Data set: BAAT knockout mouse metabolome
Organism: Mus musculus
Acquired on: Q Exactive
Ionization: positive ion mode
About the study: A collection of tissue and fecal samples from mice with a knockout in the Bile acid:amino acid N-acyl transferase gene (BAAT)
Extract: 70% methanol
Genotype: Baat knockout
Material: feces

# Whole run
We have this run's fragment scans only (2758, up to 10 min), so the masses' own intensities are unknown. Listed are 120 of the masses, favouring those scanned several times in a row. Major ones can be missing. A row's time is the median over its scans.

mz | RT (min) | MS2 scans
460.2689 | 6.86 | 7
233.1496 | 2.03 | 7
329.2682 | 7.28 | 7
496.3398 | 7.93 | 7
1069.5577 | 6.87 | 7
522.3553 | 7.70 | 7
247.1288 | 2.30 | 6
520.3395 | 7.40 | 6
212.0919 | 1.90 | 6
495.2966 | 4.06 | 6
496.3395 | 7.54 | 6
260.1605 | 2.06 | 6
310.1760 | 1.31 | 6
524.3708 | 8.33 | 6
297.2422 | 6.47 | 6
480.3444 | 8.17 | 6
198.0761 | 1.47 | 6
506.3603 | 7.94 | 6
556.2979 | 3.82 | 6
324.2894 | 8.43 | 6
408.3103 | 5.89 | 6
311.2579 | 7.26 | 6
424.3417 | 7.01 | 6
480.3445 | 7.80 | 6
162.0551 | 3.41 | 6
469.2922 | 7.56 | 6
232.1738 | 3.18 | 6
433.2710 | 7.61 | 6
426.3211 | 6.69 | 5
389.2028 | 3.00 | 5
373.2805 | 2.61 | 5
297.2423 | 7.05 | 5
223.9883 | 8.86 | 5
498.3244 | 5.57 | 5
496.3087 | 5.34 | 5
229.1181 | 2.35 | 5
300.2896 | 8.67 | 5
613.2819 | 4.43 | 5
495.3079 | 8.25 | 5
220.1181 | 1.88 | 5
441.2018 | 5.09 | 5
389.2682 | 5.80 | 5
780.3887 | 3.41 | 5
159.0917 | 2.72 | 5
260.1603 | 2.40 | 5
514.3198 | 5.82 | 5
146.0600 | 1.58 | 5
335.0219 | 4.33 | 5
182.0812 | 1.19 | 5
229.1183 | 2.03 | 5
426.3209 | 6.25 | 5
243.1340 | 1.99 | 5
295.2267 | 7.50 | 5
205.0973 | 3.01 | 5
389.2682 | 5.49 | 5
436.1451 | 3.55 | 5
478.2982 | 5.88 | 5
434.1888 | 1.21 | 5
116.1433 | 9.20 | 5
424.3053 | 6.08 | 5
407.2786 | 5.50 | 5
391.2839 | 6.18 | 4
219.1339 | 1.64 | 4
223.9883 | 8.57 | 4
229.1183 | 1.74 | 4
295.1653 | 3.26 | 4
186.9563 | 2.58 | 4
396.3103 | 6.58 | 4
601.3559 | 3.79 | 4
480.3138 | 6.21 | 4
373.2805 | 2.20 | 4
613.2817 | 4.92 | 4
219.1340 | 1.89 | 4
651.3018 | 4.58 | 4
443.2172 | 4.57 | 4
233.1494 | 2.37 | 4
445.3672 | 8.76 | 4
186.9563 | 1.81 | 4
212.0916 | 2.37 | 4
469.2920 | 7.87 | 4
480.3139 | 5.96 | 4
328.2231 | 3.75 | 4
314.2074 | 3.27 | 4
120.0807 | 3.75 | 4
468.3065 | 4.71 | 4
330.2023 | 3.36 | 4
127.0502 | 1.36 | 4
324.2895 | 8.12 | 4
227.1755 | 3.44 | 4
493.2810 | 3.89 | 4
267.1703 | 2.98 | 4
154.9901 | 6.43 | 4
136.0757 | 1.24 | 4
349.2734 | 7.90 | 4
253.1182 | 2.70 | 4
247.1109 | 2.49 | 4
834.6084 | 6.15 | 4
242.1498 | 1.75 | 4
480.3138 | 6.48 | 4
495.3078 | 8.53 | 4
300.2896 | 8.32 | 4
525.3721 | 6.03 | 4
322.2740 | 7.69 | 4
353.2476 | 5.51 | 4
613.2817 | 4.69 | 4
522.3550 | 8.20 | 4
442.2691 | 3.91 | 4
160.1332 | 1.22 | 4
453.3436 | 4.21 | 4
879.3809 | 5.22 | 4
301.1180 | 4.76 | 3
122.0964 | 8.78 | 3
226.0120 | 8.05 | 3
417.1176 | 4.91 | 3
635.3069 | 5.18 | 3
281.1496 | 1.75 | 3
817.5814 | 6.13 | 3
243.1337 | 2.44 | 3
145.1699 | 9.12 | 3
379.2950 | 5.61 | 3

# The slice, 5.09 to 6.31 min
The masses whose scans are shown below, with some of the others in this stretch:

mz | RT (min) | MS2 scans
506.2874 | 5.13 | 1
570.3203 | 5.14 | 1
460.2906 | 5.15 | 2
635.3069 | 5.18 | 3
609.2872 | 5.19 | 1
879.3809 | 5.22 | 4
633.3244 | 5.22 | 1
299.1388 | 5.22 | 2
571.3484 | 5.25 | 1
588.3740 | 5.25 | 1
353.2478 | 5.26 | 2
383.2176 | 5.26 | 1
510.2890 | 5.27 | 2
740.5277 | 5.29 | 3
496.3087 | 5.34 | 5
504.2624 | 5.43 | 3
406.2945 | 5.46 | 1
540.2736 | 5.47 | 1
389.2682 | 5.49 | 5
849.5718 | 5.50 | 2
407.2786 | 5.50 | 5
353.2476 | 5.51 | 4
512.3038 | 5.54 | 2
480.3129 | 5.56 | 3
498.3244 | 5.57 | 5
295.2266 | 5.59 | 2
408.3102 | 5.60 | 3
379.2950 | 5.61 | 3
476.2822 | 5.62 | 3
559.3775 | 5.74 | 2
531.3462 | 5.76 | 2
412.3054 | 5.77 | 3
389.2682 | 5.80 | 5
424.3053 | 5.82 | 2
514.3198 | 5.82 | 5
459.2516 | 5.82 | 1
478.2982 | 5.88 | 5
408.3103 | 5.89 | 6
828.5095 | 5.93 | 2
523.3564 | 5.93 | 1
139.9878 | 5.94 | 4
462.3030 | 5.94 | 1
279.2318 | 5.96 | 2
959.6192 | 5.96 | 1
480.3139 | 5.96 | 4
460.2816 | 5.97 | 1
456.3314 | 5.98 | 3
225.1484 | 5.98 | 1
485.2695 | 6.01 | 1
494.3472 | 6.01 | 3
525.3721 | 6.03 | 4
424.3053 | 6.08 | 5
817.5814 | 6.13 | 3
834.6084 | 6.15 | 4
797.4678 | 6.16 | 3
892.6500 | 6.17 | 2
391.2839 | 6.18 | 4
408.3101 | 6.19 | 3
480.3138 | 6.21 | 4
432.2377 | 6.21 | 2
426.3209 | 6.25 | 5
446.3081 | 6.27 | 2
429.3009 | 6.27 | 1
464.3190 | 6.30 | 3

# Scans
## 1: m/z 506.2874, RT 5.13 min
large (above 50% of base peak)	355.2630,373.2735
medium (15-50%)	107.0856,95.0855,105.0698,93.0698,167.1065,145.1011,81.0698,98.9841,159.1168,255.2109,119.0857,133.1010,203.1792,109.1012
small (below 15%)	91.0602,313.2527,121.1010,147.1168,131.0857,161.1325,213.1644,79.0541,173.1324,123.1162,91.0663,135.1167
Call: Tentative composition C24H45NO8P+.
Peaks:
- m/z 79.0541 C6H7+
- m/z 81.0698 C6H9+
- m/z 93.0698 C7H9+
- m/z 95.0855 C7H11+
- m/z 98.9841 H4O4P+
- m/z 105.0698 C8H9+
- m/z 107.0856 C8H11+
- m/z 109.1012 C8H13+
- m/z 119.0857 C9H11+
- m/z 121.1010 C9H13+
- m/z 123.1162 C9H15+
- m/z 131.0857 C10H11+
- m/z 133.1010 C10H13+
- m/z 135.1167 C10H15+
- m/z 145.1011 C11H13+
- m/z 147.1168 C11H15+
- m/z 159.1168 C12H15+
- m/z 161.1325 C12H17+
- m/z 167.1065 C10H15O2+
- m/z 173.1324 C13H17+
- m/z 203.1792 C15H23+
- m/z 213.1644 C16H21+
- m/z 255.2109 C19H27+
- m/z 313.2527 C22H33O+

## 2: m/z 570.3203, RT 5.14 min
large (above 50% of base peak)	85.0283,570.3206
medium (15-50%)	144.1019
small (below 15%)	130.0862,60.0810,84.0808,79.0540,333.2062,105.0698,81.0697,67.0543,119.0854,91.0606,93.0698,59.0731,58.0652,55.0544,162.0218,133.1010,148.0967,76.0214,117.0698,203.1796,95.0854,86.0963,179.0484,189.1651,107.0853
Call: Tentative composition C28H48N3O7S+. Another ion of the same compound would help confirm this.
Peaks:
- m/z 55.0544 C4H7+
- m/z 58.0652 C3H8N+
- m/z 60.0810 C3H10N+
- m/z 67.0543 C5H7+
- m/z 79.0540 C6H7+
- m/z 81.0697 C6H9+
- m/z 84.0808 C5H10N+
- m/z 85.0283 C4H5O2+
- m/z 93.0698 C7H9+
- m/z 105.0698 C8H9+
- m/z 119.0854 C9H11+
- m/z 130.0862 C6H12NO2+
- m/z 133.1010 C10H13+
- m/z 144.1019 C7H14NO2+
- m/z 162.0218 C5H8NO3S+
- m/z 333.2062 C20H29O4+
- m/z 570.3206 C28H48N3O7S+ precursor

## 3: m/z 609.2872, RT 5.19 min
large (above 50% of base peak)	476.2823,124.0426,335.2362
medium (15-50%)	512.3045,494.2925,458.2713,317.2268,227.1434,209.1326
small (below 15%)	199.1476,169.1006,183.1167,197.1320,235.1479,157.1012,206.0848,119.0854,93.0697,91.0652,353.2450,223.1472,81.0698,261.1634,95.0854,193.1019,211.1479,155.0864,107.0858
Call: Likely formula C27H45NO9S2 ([M+NH4]+, ion C27H49N2O9S2+).
Chance of each structure for C27H45NO9S2 [M+NH4]+:
- CC(CCC(=O)NCCS(C)(=O)=O)C1CCC2C3C(=O)CC4CC(OS(=O)(=O)O)CCC4(C)C3CC(O)C12C (in silico): 0.15
- other: 0.85
Peaks:
- m/z 81.0698 C6H9+
- m/z 93.0697 C7H9+
- m/z 95.0854 C7H11+
- m/z 107.0858 C8H11+
- m/z 119.0854 C9H11+
- m/z 124.0426 C3H10NO2S+
- m/z 155.0864 C12H11+
- m/z 157.1012 C12H13+
- m/z 169.1006 C13H13+
- m/z 183.1167 C14H15+
- m/z 193.1019 C15H13+
- m/z 197.1320 C15H17+
- m/z 199.1476 C15H19+
- m/z 206.0848 C8H16NO3S+
- m/z 211.1479 C16H19+
- m/z 227.1434 C16H19O+
- m/z 317.2268 C24H29+
- m/z 512.3045 C27H46NO6S+

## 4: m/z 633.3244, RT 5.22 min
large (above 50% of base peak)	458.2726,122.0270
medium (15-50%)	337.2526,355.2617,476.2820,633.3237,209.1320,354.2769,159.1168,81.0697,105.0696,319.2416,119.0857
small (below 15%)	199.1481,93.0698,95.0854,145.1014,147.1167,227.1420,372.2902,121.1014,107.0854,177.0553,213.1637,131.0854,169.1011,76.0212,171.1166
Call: Tentative composition C33H46N4NaO7+. Another ion of the same compound would help confirm this.
Peaks:
- m/z 81.0697 C6H9+
- m/z 93.0698 C7H9+
- m/z 95.0854 C7H11+
- m/z 105.0696 C8H9+
- m/z 107.0854 C8H11+
- m/z 119.0857 C9H11+
- m/z 121.1014 C9H13+
- m/z 131.0854 C10H11+
- m/z 145.1014 C11H13+
- m/z 147.1167 C11H15+
- m/z 159.1168 C12H15+
- m/z 169.1011 C13H13+
- m/z 171.1166 C13H15+
- m/z 177.0553 C10H9O3+
- m/z 199.1481 C15H19+
- m/z 209.1320 C16H17+
- m/z 213.1637 C16H21+
- m/z 227.1420 C16H19O+
- m/z 319.2416 C24H31+
- m/z 337.2526 C24H33O+
- m/z 354.2769 C22H37NNaO+
- m/z 372.2902 C24H38NO2+
- m/z 458.2726 C21H38N4O7+•
- m/z 633.3237 C33H46N4NaO7+ precursor

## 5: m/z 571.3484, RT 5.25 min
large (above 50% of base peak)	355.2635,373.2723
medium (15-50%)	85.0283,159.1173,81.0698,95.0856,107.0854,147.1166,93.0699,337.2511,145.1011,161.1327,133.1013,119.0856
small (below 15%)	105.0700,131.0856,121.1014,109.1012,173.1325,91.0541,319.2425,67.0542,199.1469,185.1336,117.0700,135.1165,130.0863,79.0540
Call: Likely formula C30H50O10 ([M+H]+, ion C30H51O10+).
Chance of each structure for C30H50O10 [M+H]+:
- CC(CCC(=O)O)C1CCC2C3C(O)C(O)C4CC(OC5OC(CO)C(O)C(O)C5O)CCC4(C)C3CCC12C: 0.10
- CC(CCC(=O)O)C1CCC2C3C(O)C(OC4OC(CO)C(O)C(O)C4O)C4CC(O)CCC4(C)C3CCC12C (in silico): 0.06
- other: 0.84
Peaks:
- m/z 67.0542 C5H7+
- m/z 79.0540 C6H7+
- m/z 81.0698 C6H9+
- m/z 85.0283 C4H5O2+
- m/z 91.0541 C7H7+
- m/z 93.0699 C7H9+
- m/z 95.0856 C7H11+
- m/z 105.0700 C8H9+
- m/z 107.0854 C8H11+
- m/z 109.1012 C8H13+
- m/z 117.0700 C9H9+
- m/z 119.0856 C9H11+
- m/z 121.1014 C9H13+
- m/z 131.0856 C10H11+
- m/z 133.1013 C10H13+
- m/z 135.1165 C10H15+
- m/z 145.1011 C11H13+
- m/z 147.1166 C11H15+
- m/z 159.1173 C12H15+
- m/z 161.1327 C12H17+
- m/z 173.1325 C13H17+
- m/z 373.2723 C24H37O3+

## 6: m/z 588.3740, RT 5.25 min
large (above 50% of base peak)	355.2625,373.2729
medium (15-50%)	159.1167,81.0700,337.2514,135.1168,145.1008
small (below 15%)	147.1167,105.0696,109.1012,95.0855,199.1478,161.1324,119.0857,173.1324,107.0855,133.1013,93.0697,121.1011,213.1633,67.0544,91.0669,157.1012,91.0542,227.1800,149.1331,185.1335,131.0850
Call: Comes out with scan 5, and together they fit one molecule, C30H50O10, as [M+H]+ there and [M+NH4]+ here. The ion is then C30H54NO10+.
Peaks:
- m/z 67.0544 C5H7+
- m/z 81.0700 C6H9+
- m/z 91.0542 C7H7+
- m/z 93.0697 C7H9+
- m/z 95.0855 C7H11+
- m/z 105.0696 C8H9+
- m/z 107.0855 C8H11+
- m/z 109.1012 C8H13+
- m/z 119.0857 C9H11+
- m/z 121.1011 C9H13+
- m/z 131.0850 C10H11+
- m/z 133.1013 C10H13+
- m/z 135.1168 C10H15+
- m/z 145.1008 C11H13+
- m/z 147.1167 C11H15+
- m/z 149.1331 C11H17+
- m/z 157.1012 C12H13+
- m/z 159.1167 C12H15+
- m/z 161.1324 C12H17+
- m/z 173.1324 C13H17+
- m/z 199.1478 C15H19+
- m/z 213.1633 C16H21+
- m/z 227.1800 C17H23+

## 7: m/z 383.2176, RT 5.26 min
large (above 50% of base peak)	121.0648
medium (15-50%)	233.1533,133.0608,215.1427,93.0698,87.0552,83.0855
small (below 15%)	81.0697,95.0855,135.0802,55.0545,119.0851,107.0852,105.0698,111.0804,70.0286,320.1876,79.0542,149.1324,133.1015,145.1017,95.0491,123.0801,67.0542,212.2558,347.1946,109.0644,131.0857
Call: Candidate ion formulas, none certain: C19H31N2O6+ 0.81. If C19H31N2O6+: assigned product ions: 233.1533 C15H21O2+, 215.1427 C15H19O+, 149.1324 C11H17+, 145.1017 C11H13+, 135.0802 C9H11O+, 133.1015 C10H13+, 133.0608 C4H9N2O3+, 123.0801 C8H11O+, 121.0648 C8H9O+, 119.0851 C9H11+, 111.0804 C7H11O+, 107.0852 C8H11+, 105.0698 C8H9+, 95.0855 C7H11+, 95.0491 C6H7O+, 93.0698 C7H9+, 87.0552 C3H7N2O+, 83.0855 C6H11+, 81.0697 C6H9+, 79.0542 C6H7+, 70.0286 C3H4NO+, 67.0542 C5H7+, 55.0545 C4H7+.

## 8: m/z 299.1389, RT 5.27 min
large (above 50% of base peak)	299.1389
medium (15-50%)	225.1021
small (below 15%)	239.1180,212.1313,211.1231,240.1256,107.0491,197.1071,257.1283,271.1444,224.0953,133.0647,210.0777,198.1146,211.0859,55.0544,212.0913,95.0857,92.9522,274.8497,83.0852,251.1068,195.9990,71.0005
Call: Likely formula C17H18N2O3 ([M+H]+, ion C17H19N2O3+).
Peaks:
- m/z 55.0544 C4H7+
- m/z 83.0852 C6H11+
- m/z 95.0857 C7H11+
- m/z 107.0491 C7H7O+
- m/z 133.0647 C9H9O+
- m/z 197.1071 C13H13N2+
- m/z 198.1146 C13H14N2+•
- m/z 210.0777 C13H10N2O+•
- m/z 211.0859 C13H11N2O+
- m/z 211.1231 C14H15N2+
- m/z 212.1313 C14H16N2+•
- m/z 224.0953 C14H12N2O+•
- m/z 225.1021 C14H13N2O+
- m/z 239.1180 C15H15N2O+
- m/z 240.1256 C15H16N2O+•
- m/z 257.1283 C15H17N2O2+
- m/z 271.1444 C16H19N2O2+
- m/z 299.1389 C17H19N2O3+ precursor

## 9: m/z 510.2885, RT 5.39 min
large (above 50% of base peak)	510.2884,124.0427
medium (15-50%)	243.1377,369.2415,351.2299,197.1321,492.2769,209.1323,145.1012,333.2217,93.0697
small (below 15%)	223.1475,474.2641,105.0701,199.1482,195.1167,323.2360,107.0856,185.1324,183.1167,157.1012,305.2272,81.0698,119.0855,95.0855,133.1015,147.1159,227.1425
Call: Tentative composition C27H44NO6S+.
Peaks:
- m/z 81.0698 C6H9+
- m/z 93.0697 C7H9+
- m/z 95.0855 C7H11+
- m/z 105.0701 C8H9+
- m/z 107.0856 C8H11+
- m/z 119.0855 C9H11+
- m/z 124.0427 C3H10NO2S+
- m/z 133.1015 C10H13+
- m/z 145.1012 C11H13+
- m/z 147.1159 C11H15+
- m/z 157.1012 C12H13+
- m/z 183.1167 C14H15+
- m/z 185.1324 C14H17+
- m/z 195.1167 C15H15+
- m/z 197.1321 C15H17+
- m/z 199.1482 C15H19+
- m/z 209.1323 C16H17+
- m/z 223.1475 C17H19+
- m/z 227.1425 C16H19O+
- m/z 243.1377 C16H19O2+
- m/z 323.2360 C23H31O+
- m/z 333.2217 C24H29O+
- m/z 369.2415 C24H33O3+
- m/z 492.2769 C27H42NO5S+
- m/z 510.2884 C27H44NO6S+ precursor

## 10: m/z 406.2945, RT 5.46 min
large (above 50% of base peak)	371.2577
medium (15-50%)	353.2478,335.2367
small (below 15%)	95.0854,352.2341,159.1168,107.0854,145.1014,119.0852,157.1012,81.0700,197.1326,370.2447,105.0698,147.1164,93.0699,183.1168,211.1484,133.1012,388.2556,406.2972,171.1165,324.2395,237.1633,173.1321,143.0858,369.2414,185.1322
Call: Likely formula C24H36O4 ([M+NH4]+, ion C24H40NO4+).
Peaks:
- m/z 81.0700 C6H9+
- m/z 93.0699 C7H9+
- m/z 95.0854 C7H11+
- m/z 105.0698 C8H9+
- m/z 107.0854 C8H11+
- m/z 119.0852 C9H11+
- m/z 133.1012 C10H13+
- m/z 143.0858 C11H11+
- m/z 145.1014 C11H13+
- m/z 147.1164 C11H15+
- m/z 157.1012 C12H13+
- m/z 159.1168 C12H15+
- m/z 171.1165 C13H15+
- m/z 173.1321 C13H17+
- m/z 183.1168 C14H15+
- m/z 185.1322 C14H17+
- m/z 197.1326 C15H17+
- m/z 211.1484 C16H19+
- m/z 335.2367 C24H31O+
- m/z 353.2478 C24H33O2+
- m/z 371.2577 C24H35O3+
- m/z 406.2972 C24H40NO4+ precursor

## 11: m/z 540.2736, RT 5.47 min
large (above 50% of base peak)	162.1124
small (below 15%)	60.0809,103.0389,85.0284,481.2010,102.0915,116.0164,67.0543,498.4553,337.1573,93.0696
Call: Candidate ion formulas, none certain: C34H38NO5+ 0.53; C26H42N3O7S+ 0.46. If C34H38NO5+: peaks explained: 481.2010 C31H29O5+, 162.1124 C7H16NO3+, 103.0389 C4H7O3+, 102.0915 C5H12NO+, 85.0284 C4H5O2+, 60.0809 C3H10N+.

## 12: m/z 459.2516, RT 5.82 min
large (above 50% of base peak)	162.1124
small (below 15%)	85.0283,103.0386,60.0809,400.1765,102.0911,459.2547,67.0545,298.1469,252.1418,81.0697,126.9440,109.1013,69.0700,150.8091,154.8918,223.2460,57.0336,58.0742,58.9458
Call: Candidate ion formulas, none certain: C22H39N2O6S+ 0.50. Fragments with one fitting formula: 162.1124 C7H16NO3+, 103.0386 C4H7O3+, 85.0283 C4H5O2+, 60.0809 C3H10N+.

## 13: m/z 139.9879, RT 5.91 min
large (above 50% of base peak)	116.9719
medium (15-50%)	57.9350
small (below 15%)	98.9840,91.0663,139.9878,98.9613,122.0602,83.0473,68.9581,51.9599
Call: Reads as inorganic or metal-containing ion.

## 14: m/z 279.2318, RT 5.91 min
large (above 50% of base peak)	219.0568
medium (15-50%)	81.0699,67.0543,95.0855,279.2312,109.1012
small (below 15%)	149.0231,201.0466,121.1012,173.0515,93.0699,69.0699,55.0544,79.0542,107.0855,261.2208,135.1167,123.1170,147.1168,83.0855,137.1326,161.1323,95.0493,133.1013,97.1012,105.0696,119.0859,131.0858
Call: The ion is C18H31O2+.
Peaks:
- m/z 55.0544 C4H7+
- m/z 67.0543 C5H7+
- m/z 69.0699 C5H9+
- m/z 79.0542 C6H7+
- m/z 81.0699 C6H9+
- m/z 83.0855 C6H11+
- m/z 93.0699 C7H9+
- m/z 95.0493 C6H7O+
- m/z 95.0855 C7H11+
- m/z 107.0855 C8H11+
- m/z 109.1012 C8H13+
- m/z 121.1012 C9H13+
- m/z 123.1170 C9H15+
- m/z 135.1167 C10H15+
- m/z 137.1326 C10H17+
- m/z 147.1168 C11H15+
- m/z 161.1323 C12H17+
- m/z 261.2208 C18H29O+
- m/z 279.2312 C18H31O2+ precursor

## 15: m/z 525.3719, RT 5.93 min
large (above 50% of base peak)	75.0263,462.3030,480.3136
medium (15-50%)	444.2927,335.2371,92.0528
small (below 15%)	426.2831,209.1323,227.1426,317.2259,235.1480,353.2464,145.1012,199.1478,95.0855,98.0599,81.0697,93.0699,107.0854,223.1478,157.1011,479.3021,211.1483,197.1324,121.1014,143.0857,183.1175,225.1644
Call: Candidate ion formulas, none certain: C29H53N2O4S+ 0.85. If C29H53N2O4S+: assigned product ions: 480.3136 C27H46NO4S+, 462.3030 C27H44NO3S+, 444.2927 C27H42NO2S+, 426.2831 C27H40NOS+, 353.2464 C16H37N2O4S+, 335.2371 C16H35N2O3S+, 317.2259 C16H33N2O2S+, 227.1426 C16H19O+, 211.1483 C16H19+, 199.1478 C15H19+, 197.1324 C15H17+, 157.1011 C12H13+, 145.1012 C11H13+, 121.1014 C9H13+, 107.0854 C8H11+, 98.0599 C5H8NO+, 95.0855 C7H11+, 93.0699 C7H9+, 92.0528 C3H10NS+, 81.0697 C6H9+, 75.0263 C3H7S+. Precursor loses C2H7N to 480.3136.

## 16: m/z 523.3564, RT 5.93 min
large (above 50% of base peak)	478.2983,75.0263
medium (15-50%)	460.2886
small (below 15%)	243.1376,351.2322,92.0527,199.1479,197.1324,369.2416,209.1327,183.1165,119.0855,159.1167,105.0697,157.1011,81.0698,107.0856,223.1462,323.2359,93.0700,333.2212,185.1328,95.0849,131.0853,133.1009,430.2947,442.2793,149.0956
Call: Candidate ion formulas, none certain: C29H51N2O4S+ 0.59. If C29H51N2O4S+: assigned product ions: 478.2983 C27H44NO4S+, 460.2886 C27H42NO3S+, 243.1376 C16H19O2+, 199.1479 C15H19+, 197.1324 C15H17+, 183.1165 C14H15+, 159.1167 C12H15+, 119.0855 C9H11+, 105.0697 C8H9+, 92.0527 C3H10NS+, 75.0263 C3H7S+. Precursor loses C2H7N to 478.2983.

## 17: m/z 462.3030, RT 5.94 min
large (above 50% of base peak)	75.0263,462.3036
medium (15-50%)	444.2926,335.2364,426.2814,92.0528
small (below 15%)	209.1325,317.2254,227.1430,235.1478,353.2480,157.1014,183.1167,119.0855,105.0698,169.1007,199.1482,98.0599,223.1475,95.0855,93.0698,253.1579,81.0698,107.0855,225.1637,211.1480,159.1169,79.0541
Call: Tentative composition C27H44NO3S+.
Peaks:
- m/z 75.0263 C3H7S+
- m/z 92.0528 C3H10NS+
- m/z 93.0698 C7H9+
- m/z 95.0855 C7H11+
- m/z 98.0599 C5H8NO+
- m/z 105.0698 C8H9+
- m/z 119.0855 C9H11+
- m/z 157.1014 C12H13+
- m/z 169.1007 C13H13+
- m/z 183.1167 C14H15+
- m/z 199.1482 C15H19+
- m/z 209.1325 C16H17+
- m/z 223.1475 C17H19+
- m/z 227.1430 C16H19O+
- m/z 235.1478 C18H19+
- m/z 253.1579 C18H21O+
- m/z 317.2254 C24H29+
- m/z 335.2364 C24H31O+
- m/z 353.2480 C24H33O2+
- m/z 426.2814 C27H40NOS+
- m/z 444.2926 C27H42NO2S+
- m/z 462.3036 C27H44NO3S+ precursor

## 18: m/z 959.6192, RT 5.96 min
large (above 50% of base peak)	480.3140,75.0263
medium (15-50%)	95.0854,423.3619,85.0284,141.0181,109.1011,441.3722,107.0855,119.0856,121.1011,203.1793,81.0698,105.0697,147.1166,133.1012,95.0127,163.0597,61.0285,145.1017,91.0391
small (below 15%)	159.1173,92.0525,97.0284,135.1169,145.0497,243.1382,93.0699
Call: Likely formula C27H45NO4S ([2M+H]+, ion C54H91N2O8S2+). Another ion of the same compound would help confirm this.
Peaks:
- m/z 61.0285 C2H5O2+
- m/z 75.0263 C3H7S+
- m/z 81.0698 C6H9+
- m/z 85.0284 C4H5O2+
- m/z 91.0391 C3H7O3+
- m/z 92.0525 C3H10NS+
- m/z 93.0699 C7H9+
- m/z 95.0127 C5H3O2+
- m/z 95.0854 C7H11+
- m/z 97.0284 C5H5O2+
- m/z 105.0697 C8H9+
- m/z 107.0855 C8H11+
- m/z 109.1011 C8H13+
- m/z 119.0856 C9H11+
- m/z 121.1011 C9H13+
- m/z 133.1012 C10H13+
- m/z 135.1169 C10H15+
- m/z 141.0181 C6H5O4+
- m/z 145.0497 C6H9O4+
- m/z 145.1017 C11H13+
- m/z 147.1166 C11H15+
- m/z 159.1173 C12H15+
- m/z 163.0597 C6H11O5+
- m/z 203.1793 C15H23+
- m/z 243.1382 C16H19O2+
- m/z 423.3619 C30H47O+
- m/z 441.3722 C30H49O2+
- m/z 480.3140 C27H46NO4S+

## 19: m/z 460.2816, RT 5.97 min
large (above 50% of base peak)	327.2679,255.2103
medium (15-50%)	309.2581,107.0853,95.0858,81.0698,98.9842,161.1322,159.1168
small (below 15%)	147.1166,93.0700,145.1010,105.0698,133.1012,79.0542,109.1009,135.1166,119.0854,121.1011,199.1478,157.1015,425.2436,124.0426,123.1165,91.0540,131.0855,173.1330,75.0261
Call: Candidate ion formulas, none certain: C23H43NO6P+ 0.43. Fragments with one fitting formula: 161.1322 C12H17+, 159.1168 C12H15+, 157.1015 C12H13+, 147.1166 C11H15+, 145.1010 C11H13+, 135.1166 C10H15+, 133.1012 C10H13+, 131.0855 C10H11+, 123.1165 C9H15+, 121.1011 C9H13+, 119.0854 C9H11+, 109.1009 C8H13+, 107.0853 C8H11+, 105.0698 C8H9+, 95.0858 C7H11+, 93.0700 C7H9+, 91.0540 C7H7+, 81.0698 C6H9+, 79.0542 C6H7+.

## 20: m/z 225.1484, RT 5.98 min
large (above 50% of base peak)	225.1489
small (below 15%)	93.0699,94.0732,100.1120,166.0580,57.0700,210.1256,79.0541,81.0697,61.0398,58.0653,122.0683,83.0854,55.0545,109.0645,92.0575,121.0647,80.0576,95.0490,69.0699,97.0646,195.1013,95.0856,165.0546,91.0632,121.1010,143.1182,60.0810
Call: Likely formula C13H20O3 ([M+H]+, ion C13H21O3+).
Peaks:
- m/z 55.0545 C4H7+
- m/z 57.0700 C4H9+
- m/z 69.0699 C5H9+
- m/z 79.0541 C6H7+
- m/z 81.0697 C6H9+
- m/z 83.0854 C6H11+
- m/z 93.0699 C7H9+
- m/z 95.0490 C6H7O+
- m/z 95.0856 C7H11+
- m/z 97.0646 C6H9O+
- m/z 109.0645 C7H9O+
- m/z 121.0647 C8H9O+
- m/z 121.1010 C9H13+
- m/z 195.1013 C11H15O3+
- m/z 210.1256 C12H18O3+•
- m/z 225.1489 C13H21O3+ precursor

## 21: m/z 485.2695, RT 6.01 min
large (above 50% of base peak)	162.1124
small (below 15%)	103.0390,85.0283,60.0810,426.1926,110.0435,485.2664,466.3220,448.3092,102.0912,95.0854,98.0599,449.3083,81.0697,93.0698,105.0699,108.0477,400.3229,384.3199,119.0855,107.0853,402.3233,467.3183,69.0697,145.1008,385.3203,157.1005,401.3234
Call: Fragments with one fitting formula: 162.1124 C7H16NO3+, 103.0390 C4H7O3+, 85.0283 C4H5O2+, 60.0810 C3H10N+.

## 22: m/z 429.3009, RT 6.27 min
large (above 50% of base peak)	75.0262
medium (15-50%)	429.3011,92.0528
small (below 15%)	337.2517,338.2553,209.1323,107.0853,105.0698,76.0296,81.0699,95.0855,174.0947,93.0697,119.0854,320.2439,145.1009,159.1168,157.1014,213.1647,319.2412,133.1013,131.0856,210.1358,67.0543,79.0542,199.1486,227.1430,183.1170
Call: Fragments with one fitting formula: 145.1009 C11H13+, 119.0854 C9H11+, 107.0853 C8H11+, 105.0698 C8H9+, 95.0855 C7H11+, 93.0697 C7H9+, 81.0699 C6H9+.

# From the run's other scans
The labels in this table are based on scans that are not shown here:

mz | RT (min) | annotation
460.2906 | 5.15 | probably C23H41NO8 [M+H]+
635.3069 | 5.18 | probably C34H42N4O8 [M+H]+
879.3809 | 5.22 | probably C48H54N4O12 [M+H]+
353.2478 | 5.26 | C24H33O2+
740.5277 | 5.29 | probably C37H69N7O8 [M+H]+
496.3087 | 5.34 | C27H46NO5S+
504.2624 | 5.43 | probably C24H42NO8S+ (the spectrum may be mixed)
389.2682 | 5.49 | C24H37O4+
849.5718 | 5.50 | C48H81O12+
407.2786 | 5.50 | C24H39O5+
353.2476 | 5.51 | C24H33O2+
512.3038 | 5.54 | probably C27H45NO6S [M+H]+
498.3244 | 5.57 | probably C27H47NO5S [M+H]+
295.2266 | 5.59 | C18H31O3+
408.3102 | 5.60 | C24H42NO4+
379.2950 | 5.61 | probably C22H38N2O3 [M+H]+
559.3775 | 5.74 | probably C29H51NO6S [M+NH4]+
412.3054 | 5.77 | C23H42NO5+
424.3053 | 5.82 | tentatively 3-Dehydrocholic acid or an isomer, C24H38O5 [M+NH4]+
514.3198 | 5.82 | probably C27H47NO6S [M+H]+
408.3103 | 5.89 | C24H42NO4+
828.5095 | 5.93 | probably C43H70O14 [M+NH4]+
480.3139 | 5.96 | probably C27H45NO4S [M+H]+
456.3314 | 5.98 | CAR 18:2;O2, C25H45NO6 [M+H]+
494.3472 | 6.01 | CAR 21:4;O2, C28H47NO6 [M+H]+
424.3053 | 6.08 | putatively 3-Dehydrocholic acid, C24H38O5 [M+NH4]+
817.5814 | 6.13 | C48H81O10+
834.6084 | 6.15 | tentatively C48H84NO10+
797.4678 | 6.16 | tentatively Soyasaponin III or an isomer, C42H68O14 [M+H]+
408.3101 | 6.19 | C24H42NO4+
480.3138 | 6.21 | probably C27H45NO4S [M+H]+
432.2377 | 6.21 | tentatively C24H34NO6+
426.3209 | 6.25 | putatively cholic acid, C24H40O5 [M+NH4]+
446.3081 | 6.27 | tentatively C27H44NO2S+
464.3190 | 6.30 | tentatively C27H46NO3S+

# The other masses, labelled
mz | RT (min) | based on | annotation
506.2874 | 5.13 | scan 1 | tentatively C24H45NO8P+
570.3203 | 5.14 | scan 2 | tentatively C28H48N3O7S+
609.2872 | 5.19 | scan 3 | probably C27H45NO9S2 [M+NH4]+
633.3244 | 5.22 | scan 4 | tentatively C33H46N4NaO7+
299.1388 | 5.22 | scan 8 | probably C17H18N2O3 [M+H]+
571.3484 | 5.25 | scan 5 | probably C30H50O10 [M+H]+
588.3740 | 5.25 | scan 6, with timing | probably [M+NH4]+ of the molecule that gives 571.3484 (C30H50O10)
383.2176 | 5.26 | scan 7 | no label
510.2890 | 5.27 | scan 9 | tentatively C27H44NO6S+
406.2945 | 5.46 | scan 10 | probably C24H36O4 [M+NH4]+
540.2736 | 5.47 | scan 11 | no label
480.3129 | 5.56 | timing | probably [M+H-H2O]+ of the molecule that gives 498.3244 (C27H47NO5S)
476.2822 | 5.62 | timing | probably [M+H-2H2O]+ of the molecule that gives 512.3038 (C27H45NO6S)
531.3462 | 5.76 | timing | probably [M+NH4]+ of the molecule that gives 514.3198 (C27H47NO6S)
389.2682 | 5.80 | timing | probably [M+H-H2O]+ of the molecule that gives 424.3053 (tentatively 3-Dehydrocholic acid or an isomer)
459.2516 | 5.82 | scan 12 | no label
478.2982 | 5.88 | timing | probably [M+H-2H2O]+ of the molecule that gives 514.3198 (C27H47NO6S)
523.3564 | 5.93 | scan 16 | no label
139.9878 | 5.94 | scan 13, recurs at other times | probably an inorganic or metal-containing ion (perhaps background, or a peak's tail)
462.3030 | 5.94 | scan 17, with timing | probably [M+H-H2O]+ of the molecule that gives 480.3139 (C27H45NO4S)
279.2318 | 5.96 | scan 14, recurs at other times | C18H31O2+ (perhaps background, or a peak's tail)
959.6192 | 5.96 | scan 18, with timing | probably [2M+H]+ of the molecule that gives 480.3139 (C27H45NO4S)
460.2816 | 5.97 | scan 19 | no label
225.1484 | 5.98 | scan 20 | probably C13H20O3 [M+H]+
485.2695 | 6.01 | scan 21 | no label
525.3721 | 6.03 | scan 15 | no label
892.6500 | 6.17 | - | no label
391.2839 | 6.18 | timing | probably [M+H-H2O]+ of the molecule that gives 426.3209 (putatively cholic acid)
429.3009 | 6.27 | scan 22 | no label

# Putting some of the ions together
- At 5.25 min, 2 masses probably come from one molecule, C30H50O10: 571.3484 [M+H]+ and 588.3740 [M+NH4]+.
- At 5.54 min, 2 masses probably come from one molecule, C27H45NO6S: 512.3038 [M+H]+ and 476.2822 [M+H-2H2O]+.
- At 5.57 min, 2 masses probably come from one molecule, C27H47NO5S: 498.3244 [M+H]+ and 480.3129 [M+H-H2O]+.
- At 5.82 min, 2 masses probably come from one molecule, tentatively 3-Dehydrocholic acid or an isomer (C24H38O5): 424.3053 [M+NH4]+ and 389.2682 [M+H-H2O]+.
- At 5.82 min, 3 masses probably come from one molecule, C27H47NO6S: 514.3198 [M+H]+, 531.3462 [M+NH4]+ and 478.2982 [M+H-2H2O]+.
- At 5.96 min, 3 masses probably come from one molecule, C27H45NO4S: 480.3139 [M+H]+, 462.3030 [M+H-H2O]+ and 959.6192 [2M+H]+.
- At 6.25 min, 2 masses probably come from one molecule, putatively cholic acid (C24H40O5): 426.3209 [M+NH4]+ and 391.2839 [M+H-H2O]+.